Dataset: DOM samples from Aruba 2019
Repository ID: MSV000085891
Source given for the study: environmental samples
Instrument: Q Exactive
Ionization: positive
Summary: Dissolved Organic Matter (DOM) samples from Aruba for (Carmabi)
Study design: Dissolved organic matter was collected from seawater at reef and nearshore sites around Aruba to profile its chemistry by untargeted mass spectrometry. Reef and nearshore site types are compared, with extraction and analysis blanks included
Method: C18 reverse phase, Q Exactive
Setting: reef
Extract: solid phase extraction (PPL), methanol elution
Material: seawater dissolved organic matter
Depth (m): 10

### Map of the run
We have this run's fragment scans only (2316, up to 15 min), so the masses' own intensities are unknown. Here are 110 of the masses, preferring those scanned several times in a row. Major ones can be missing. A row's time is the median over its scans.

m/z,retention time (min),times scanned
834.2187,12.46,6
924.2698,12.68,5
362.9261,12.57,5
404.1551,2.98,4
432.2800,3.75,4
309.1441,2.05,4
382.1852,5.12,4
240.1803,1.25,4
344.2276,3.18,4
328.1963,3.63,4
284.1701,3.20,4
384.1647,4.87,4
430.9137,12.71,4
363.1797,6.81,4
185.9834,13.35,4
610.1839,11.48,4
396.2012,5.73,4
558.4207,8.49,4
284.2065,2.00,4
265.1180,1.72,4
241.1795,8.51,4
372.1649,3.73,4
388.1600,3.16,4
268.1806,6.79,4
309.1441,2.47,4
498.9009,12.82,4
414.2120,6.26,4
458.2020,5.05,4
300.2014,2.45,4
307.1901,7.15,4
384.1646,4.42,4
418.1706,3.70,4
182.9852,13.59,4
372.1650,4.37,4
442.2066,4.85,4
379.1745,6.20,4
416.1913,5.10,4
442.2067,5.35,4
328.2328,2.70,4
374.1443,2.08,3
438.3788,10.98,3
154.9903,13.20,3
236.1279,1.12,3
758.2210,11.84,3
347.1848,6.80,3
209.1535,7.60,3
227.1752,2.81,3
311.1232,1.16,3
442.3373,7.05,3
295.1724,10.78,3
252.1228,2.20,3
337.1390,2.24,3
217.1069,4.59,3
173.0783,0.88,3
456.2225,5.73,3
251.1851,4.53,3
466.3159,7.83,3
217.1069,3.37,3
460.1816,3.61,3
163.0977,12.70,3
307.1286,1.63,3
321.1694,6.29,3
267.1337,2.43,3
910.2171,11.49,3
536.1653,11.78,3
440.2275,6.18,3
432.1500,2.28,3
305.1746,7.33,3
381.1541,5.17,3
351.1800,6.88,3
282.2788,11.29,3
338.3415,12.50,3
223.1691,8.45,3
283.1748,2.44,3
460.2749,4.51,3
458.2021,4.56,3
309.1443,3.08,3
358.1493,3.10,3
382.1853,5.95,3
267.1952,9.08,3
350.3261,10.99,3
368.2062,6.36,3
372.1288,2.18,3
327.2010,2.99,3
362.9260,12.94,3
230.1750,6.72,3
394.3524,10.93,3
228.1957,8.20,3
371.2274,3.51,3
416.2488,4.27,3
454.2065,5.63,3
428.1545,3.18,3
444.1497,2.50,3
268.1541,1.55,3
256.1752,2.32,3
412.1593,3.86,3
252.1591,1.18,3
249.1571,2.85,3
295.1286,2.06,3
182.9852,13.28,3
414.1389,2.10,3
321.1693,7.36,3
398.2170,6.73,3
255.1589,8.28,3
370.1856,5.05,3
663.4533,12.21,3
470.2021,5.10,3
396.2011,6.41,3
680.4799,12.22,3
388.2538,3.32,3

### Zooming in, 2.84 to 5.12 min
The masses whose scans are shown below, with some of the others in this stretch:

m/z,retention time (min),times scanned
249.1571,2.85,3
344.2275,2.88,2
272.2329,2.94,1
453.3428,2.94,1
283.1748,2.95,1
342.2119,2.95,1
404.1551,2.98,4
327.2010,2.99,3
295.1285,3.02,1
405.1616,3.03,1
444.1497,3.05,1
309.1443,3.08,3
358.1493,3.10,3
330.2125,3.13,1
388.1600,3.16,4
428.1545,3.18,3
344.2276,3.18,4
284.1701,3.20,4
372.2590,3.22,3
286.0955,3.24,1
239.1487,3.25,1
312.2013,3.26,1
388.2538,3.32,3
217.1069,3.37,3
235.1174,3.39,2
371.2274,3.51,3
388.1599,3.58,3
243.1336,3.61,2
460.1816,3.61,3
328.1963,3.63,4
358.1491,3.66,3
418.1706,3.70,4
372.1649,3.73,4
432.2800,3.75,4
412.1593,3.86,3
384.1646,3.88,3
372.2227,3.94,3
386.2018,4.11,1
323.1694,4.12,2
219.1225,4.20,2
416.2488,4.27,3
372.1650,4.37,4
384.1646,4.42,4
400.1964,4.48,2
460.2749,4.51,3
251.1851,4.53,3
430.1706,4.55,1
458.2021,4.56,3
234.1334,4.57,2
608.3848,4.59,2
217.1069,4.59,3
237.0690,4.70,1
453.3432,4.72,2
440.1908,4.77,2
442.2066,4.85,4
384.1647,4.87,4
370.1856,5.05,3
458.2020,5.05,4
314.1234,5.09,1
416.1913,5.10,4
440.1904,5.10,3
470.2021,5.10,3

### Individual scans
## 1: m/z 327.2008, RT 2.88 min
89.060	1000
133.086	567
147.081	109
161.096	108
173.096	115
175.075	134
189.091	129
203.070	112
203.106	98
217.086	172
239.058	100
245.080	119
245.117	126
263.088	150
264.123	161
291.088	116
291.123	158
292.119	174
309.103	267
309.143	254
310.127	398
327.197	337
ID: [M+H]+ of C14H30O8; a weak lead is heptaethylene glycol, OCCOCCOCCOCCOCCOCCOCCO or something close to it.

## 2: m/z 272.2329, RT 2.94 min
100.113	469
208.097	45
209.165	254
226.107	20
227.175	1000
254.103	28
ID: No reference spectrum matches. Formula candidates: C14H30N3O2+, score 0.46. Neutral losses: C2H7N to 227.175. By mass alone: 100.113 C6H14N+.

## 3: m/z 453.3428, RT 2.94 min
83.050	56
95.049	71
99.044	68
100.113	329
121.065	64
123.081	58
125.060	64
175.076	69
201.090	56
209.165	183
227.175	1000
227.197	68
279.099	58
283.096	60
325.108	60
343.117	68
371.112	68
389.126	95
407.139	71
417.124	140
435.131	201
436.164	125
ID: Tentative composition C24H45N4O4+.
Fragment ions: 83.050 C5H7O+; 95.049 C6H7O+; 99.044 C5H7O2+; 100.113 C6H14N+; 121.065 C8H9O+; 123.081 C8H11O+; 125.060 C7H9O2+; 175.076 C11H11O2+; 209.165 C12H21N2O+; 227.175 C12H23N2O2+

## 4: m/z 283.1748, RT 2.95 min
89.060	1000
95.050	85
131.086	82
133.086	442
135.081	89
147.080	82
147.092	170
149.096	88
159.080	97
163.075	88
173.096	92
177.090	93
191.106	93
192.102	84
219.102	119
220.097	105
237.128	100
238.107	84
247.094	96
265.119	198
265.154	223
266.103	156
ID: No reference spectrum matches. Formula candidates: C12H27O7+, score 0.35. By mass alone: 149.096 C10H13O+, 147.092 C9H11N2+, 133.086 C6H13O3+, 95.050 C6H7O+, 89.060 C4H9O2+. Possible markers: 133.086 (polyethylene glycol unit), 89.060 (polyethylene glycol unit).

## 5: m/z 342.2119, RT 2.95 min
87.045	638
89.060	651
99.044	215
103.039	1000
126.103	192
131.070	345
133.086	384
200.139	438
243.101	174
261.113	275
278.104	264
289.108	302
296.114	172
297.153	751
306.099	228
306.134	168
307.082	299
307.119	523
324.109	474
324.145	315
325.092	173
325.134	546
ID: Ion formula C14H32NO8+; adduct and structure open. A better scan would help confirm this.

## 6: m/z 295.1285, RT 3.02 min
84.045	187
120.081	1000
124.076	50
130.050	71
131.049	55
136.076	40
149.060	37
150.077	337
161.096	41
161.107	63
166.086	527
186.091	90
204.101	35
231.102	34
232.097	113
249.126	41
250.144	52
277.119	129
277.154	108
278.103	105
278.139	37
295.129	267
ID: Likely Glutamylphenylalanine, NC(CCC(=O)NC(Cc1ccccc1)C(=O)O)C(=O)O (C14H18N2O5, [M+H]+).
Structure candidates for C14H18N2O5 [M+H]+, most likely first: Glutamylphenylalanine, NC(CCC(=O)NC(Cc1ccccc1)C(=O)O)C(=O)O, p=0.77; none of these, p=0.23
Fragment ions: 84.045 C4H6NO+; 120.081 C8H10N+ phenylalanine immonium; 124.076 C7H10NO+; 130.050 C5H8NO3+ from *C(=O)CCC(N)C(=O)O; 131.049 C9H7O+; 136.076 C8H10NO+; 161.096 C11H13O+; 161.107 C10H13N2+; 166.086 C9H12NO2+ from *NC(Cc1ccccc1)C(=O)O; 186.091 C12H12NO+; 232.097 C13H14NO3+; 277.119 C14H17N2O4+; 278.103 C14H16NO5+; 295.129 C14H19N2O5+ (precursor)

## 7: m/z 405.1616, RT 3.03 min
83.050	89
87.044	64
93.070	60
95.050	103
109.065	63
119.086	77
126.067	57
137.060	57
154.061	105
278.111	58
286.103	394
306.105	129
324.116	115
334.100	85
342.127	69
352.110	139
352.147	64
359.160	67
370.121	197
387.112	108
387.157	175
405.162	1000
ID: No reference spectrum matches. No confident formula. By mass alone: 154.061 C6H8N3O2+, 137.060 C8H9O2+, 126.067 C5H8N3O+, 119.086 C9H11+, 109.065 C7H9O+, 93.070 C7H9+, 87.044 C4H7O2+.

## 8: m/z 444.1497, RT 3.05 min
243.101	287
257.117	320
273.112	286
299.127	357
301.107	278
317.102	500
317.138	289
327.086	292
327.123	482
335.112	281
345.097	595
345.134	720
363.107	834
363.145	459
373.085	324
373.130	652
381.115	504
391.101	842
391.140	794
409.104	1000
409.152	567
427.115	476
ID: Ion C19H26NO11+, likely [M+NH4]+ of C19H22O11; structure open.

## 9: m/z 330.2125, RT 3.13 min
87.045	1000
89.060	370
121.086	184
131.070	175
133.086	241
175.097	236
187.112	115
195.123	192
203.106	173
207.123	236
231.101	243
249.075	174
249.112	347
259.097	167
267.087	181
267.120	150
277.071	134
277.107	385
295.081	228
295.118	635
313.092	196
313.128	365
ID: Tentative composition C13H32NO8+. This ion alone may not settle the call.

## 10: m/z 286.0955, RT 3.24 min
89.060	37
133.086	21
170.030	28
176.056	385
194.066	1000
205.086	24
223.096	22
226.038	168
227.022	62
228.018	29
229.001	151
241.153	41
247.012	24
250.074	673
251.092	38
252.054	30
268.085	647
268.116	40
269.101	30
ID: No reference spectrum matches. Formula candidates: C9H20NO7S+, score 0.75. The first would be C9H19NO7S as [M+H]+. If C9H20NO7S+: assigned product ions: 268.085 C9H18NO6S+, 250.074 C9H16NO5S+, 227.022 C6H11O7S+, 226.038 C6H12NO6S+, 194.066 C6H12NO6+, 176.056 C6H10NO5+. Neutral losses: H2O to 268.085, 2 H2O to 250.074.

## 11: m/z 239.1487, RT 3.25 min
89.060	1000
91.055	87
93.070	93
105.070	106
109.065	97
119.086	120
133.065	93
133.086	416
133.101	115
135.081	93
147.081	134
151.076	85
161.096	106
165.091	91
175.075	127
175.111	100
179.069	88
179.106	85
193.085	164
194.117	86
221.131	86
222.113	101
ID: Ion C10H23O6+, likely [M+H]+ of C10H22O6; structure open.
Structure candidates for C10H22O6 [M+H]+, most likely first: pentaethylene glycol, OCCOCCOCCOCCOCCO, p=0.43; none of these, p=0.57
Fragment ions: 89.060 C4H9O2+; 91.055 C7H7+; 93.070 C7H9+; 105.070 C8H9+; 109.065 C7H9O+; 119.086 C9H11+; 133.086 C6H13O3+; 135.081 C9H11O+; 151.076 C9H11O2+

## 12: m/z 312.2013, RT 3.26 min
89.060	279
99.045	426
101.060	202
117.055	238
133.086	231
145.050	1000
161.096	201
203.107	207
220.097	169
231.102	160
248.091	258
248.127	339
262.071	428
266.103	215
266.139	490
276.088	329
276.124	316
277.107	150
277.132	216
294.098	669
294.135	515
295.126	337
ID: Ion formula C13H30NO7+; adduct and structure open. A better scan would help confirm this.

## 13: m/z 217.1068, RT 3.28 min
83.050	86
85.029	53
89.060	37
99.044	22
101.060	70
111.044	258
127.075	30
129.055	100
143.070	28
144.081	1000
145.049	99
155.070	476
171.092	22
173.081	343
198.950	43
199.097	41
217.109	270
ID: Tentative composition C10H17O5+. Possibly formed in the source.
Fragment ions: 83.050 C5H7O+; 85.029 C4H5O2+; 101.060 C5H9O2+; 111.044 C6H7O2+; 129.055 C6H9O3+; 145.049 C6H9O4+; 155.070 C8H11O3+; 173.081 C8H13O4+; 199.097 C10H15O4+; 217.109 C10H17O5+ (precursor)

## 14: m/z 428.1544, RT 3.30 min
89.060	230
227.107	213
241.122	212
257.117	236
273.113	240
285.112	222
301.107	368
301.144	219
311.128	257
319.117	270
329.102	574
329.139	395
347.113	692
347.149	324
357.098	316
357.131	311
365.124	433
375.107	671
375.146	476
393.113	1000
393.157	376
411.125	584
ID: Ion C19H26NO10+, likely [M+NH4]+ of C19H22O10; structure open.
Fragment ions: 89.060 C4H9O2+; 227.107 C15H15O2+; 241.122 C16H17O2+; 257.117 C16H17O3+; 273.113 C16H17O4+; 285.112 C17H17O4+; 301.107 C17H17O5+; 301.144 C18H21O4+; 319.117 C17H19O6+; 329.102 C18H17O6+; 347.113 C18H19O7+; 357.098 C19H17O7+; 365.124 C18H21O8+; 375.107 C19H19O8+

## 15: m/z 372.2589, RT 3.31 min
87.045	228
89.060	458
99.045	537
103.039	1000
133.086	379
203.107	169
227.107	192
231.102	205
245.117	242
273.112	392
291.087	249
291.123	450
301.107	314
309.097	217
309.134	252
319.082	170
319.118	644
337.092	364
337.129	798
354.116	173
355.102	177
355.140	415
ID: Ion C16H38NO8+, likely [M+NH4]+ of C16H34O8; structure open. Some main peaks are unassigned, so the spectrum may be mixed.

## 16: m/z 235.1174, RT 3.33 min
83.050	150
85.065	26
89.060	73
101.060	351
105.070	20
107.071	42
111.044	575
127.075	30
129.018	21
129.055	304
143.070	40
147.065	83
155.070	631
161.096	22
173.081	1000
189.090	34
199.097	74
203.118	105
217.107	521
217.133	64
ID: [M+H]+ of C10H18O6; best candidate, uncertain: 6-[2-(2-hydroxyethoxy)ethoxy]-6-oxohexanoic acid, O=C(O)CCCCC(=O)OCCOCCO.
Structure candidates for C10H18O6 [M+H]+, most likely first: 6-[2-(2-hydroxyethoxy)ethoxy]-6-oxohexanoic acid, O=C(O)CCCCC(=O)OCCOCCO, p=0.53; bis(2-hydroxyethyl) hexanedioate, O=C(CCCCC(=O)OCCO)OCCO, p=0.18; none of these, p=0.29
Fragment ions: 83.050 C5H7O+; 89.060 C4H9O2+; 101.060 C5H9O2+; 107.071 C4H11O3+; 111.044 C6H7O2+; 129.055 C6H9O3+; 143.070 C7H11O3+; 147.065 C6H11O4+; 155.070 C8H11O3+; 173.081 C8H13O4+; 199.097 C10H15O4+; 217.107 C10H17O5+

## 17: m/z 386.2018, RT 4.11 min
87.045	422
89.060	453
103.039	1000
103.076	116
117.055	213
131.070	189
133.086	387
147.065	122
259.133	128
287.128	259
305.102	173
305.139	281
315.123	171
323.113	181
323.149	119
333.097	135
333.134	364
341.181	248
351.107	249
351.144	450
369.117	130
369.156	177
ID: [M+NH4]+ of C15H28O10; a weak lead is COC(=O)COCCOCCOCCOCCOCCOCC(=O)O or something close to it.
Structure candidates for C15H28O10 [M+NH4]+, most likely first: COC(=O)COCCOCCOCCOCCOCCOCC(=O)O, p=0.33; none of these, p=0.67
Fragment ions: 87.045 C4H7O2+; 89.060 C4H9O2+; 103.039 C4H7O3+; 103.076 C5H11O2+; 117.055 C5H9O3+; 131.070 C6H11O3+; 133.086 C6H13O3+; 147.065 C6H11O4+; 341.181 C14H29O9+

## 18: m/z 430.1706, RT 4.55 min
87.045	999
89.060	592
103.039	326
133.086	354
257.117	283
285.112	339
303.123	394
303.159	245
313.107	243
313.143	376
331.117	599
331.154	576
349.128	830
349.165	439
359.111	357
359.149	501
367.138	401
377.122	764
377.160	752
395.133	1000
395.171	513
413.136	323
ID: Ion C19H28NO10+, likely [M+NH4]+ of C19H24O10; structure open.
Fragment ions: 87.045 C4H7O2+; 89.060 C4H9O2+; 103.039 C4H7O3+; 133.086 C6H13O3+; 257.117 C16H17O3+; 285.112 C17H17O4+; 303.123 C17H19O5+; 303.159 C18H23O4+; 313.107 C18H17O5+; 349.128 C18H21O7+; 367.138 C18H23O8+

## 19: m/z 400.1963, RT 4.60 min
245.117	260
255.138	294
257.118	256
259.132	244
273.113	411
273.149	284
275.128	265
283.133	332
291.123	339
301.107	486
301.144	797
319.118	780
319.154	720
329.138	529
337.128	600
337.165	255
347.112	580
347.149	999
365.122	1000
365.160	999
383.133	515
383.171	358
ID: Ion C19H30NO8+, likely [M+NH4]+ of C19H26O8; structure open.
Fragment ions: 255.138 C17H19O2+; 257.118 C16H17O3+; 273.113 C16H17O4+; 273.149 C17H21O3+; 275.128 C16H19O4+; 283.133 C18H19O3+; 291.123 C16H19O5+; 301.107 C17H17O5+; 301.144 C18H21O4+; 319.118 C17H19O6+; 319.154 C18H23O5+; 329.138 C19H21O5+; 337.128 C17H21O7+; 337.165 C18H25O6+; 347.149 C19H23O6+; 365.160 C19H25O7+; 383.171 C19H27O8+

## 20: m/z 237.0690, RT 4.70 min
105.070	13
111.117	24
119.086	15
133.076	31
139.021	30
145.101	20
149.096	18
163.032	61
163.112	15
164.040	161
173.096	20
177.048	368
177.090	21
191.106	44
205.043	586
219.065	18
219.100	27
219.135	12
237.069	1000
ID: [M+H]+ of C11H12N2O2S; a weak lead is methyl 2-[(6-methyl-1H-benzimidazol-2-yl)sulfanyl]acetate, COC(=O)CSc1nc2ccc(C)cc2[nH]1 or something close to it.
Structure candidates for C11H12N2O2S [M+H]+, most likely first: methyl 2-[(6-methyl-1H-benzimidazol-2-yl)sulfanyl]acetate, COC(=O)CSc1nc2ccc(C)cc2[nH]1, p=0.36; none of these, p=0.64
Fragment ions: 133.076 C8H9N2+; 139.021 C7H7OS+; 163.032 C8H7N2S+; 164.040 C8H8N2S+•; 177.048 C9H9N2S+; 205.043 C10H9N2OS+; 237.069 C11H13N2O2S+ (precursor)

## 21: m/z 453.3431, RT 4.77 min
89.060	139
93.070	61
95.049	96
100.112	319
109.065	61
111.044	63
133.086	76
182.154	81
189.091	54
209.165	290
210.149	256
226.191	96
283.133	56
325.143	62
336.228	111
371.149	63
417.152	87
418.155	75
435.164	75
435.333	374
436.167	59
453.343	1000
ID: Tentative composition C24H45N4O4+. A better scan would help confirm this.
Fragment ions: 93.070 C7H9+; 95.049 C6H7O+; 100.112 C6H14N+; 109.065 C7H9O+; 111.044 C6H7O2+; 182.154 C11H20NO+; 189.091 C12H13O2+; 209.165 C12H21N2O+; 210.149 C12H20NO2+; 226.191 C12H24N3O+; 336.228 C18H30N3O3+; 435.333 C24H43N4O3+; 453.343 C24H45N4O4+ (precursor)

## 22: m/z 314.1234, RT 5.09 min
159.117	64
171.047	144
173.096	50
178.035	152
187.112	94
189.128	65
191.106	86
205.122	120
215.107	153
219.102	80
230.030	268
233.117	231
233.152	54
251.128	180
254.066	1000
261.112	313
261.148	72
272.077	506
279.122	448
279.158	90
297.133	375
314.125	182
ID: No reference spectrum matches. No confident formula. Neutral losses: C3H6 to 272.077.

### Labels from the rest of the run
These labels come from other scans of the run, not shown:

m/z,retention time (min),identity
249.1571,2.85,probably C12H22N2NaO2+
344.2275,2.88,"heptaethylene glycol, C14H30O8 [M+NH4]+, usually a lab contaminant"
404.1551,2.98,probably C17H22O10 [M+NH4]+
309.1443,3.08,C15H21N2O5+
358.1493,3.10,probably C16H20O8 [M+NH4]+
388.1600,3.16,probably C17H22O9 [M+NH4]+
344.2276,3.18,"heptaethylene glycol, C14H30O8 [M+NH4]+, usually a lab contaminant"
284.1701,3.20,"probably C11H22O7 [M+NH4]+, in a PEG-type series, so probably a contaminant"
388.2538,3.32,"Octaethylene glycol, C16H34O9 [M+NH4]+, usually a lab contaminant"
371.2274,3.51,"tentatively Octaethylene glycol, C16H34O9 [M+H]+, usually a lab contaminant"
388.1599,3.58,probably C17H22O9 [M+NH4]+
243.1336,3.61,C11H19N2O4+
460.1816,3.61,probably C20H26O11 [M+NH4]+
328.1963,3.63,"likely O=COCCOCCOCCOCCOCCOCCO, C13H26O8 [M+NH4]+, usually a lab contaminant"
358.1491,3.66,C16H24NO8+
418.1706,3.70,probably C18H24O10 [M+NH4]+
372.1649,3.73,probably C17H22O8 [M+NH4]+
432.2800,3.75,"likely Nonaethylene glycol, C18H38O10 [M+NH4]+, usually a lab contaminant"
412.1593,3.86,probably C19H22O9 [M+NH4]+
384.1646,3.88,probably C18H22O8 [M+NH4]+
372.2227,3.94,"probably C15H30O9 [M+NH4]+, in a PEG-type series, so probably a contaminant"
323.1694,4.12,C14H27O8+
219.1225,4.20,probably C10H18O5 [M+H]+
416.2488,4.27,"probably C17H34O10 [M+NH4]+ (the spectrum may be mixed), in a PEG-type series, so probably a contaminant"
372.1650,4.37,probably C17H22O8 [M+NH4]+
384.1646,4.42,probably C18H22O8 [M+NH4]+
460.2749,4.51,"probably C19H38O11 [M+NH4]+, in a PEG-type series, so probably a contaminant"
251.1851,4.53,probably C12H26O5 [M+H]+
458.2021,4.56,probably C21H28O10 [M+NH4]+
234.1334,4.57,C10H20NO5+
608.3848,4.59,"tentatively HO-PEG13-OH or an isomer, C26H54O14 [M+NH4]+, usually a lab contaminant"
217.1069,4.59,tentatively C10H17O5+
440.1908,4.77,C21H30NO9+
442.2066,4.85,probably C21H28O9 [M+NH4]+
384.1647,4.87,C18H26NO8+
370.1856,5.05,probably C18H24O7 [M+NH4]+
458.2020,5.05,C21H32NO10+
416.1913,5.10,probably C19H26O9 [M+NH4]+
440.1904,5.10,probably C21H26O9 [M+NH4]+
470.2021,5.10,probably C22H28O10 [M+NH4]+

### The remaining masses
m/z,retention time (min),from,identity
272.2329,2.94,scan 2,no label
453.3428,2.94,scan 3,tentatively C24H45N4O4+
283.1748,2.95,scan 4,no label
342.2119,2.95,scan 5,probably C14H32NO8+
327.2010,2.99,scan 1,"tentatively heptaethylene glycol or an isomer, C14H30O8 [M+H]+, usually a lab contaminant"
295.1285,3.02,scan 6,"likely Glutamylphenylalanine, C14H18N2O5 [M+H]+"
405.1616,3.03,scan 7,no label
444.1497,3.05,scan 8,probably C19H22O11 [M+NH4]+
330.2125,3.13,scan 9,tentatively C13H32NO8+
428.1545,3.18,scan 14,probably C19H22O10 [M+NH4]+
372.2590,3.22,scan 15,probably C16H34O8 [M+NH4]+ (the spectrum may be mixed)
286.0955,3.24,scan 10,no label
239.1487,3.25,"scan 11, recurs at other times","probably C10H22O6 [M+H]+ (perhaps background, or a peak's tail)"
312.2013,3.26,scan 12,probably C13H30NO7+
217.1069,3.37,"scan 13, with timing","probably [M+H-H2O]+ of the molecule that gives 235.1174 (C10H18O6), usually a lab contaminant"
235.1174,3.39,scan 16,"tentatively 6-[2-(2-hydroxyethoxy)ethoxy]-6-oxohexanoic acid, C10H18O6 [M+H]+, usually a lab contaminant"
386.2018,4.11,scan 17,"tentatively COC(=O)COCCOCCOCCOCCOCCOCC(=O)O or an isomer, C15H28O10 [M+NH4]+, usually a lab contaminant"
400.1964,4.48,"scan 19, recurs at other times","probably C19H26O8 [M+NH4]+ (perhaps background, or a peak's tail)"
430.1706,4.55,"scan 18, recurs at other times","probably C19H24O10 [M+NH4]+ (perhaps background, or a peak's tail)"
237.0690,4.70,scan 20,"tentatively methyl 2-[(6-methyl-1H-benzimidazol-2-yl)sulfanyl]acetate or an isomer, C11H12N2O2S [M+H]+"
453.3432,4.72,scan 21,tentatively C24H45N4O4+
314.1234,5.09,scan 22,no label

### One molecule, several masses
- At 3.39 min, 2 masses probably come from one molecule, tentatively 6-[2-(2-hydroxyethoxy)ethoxy]-6-oxohexanoic acid (C10H18O6), usually a lab contaminant: 235.1174 [M+H]+ and 217.1069 [M+H-H2O]+.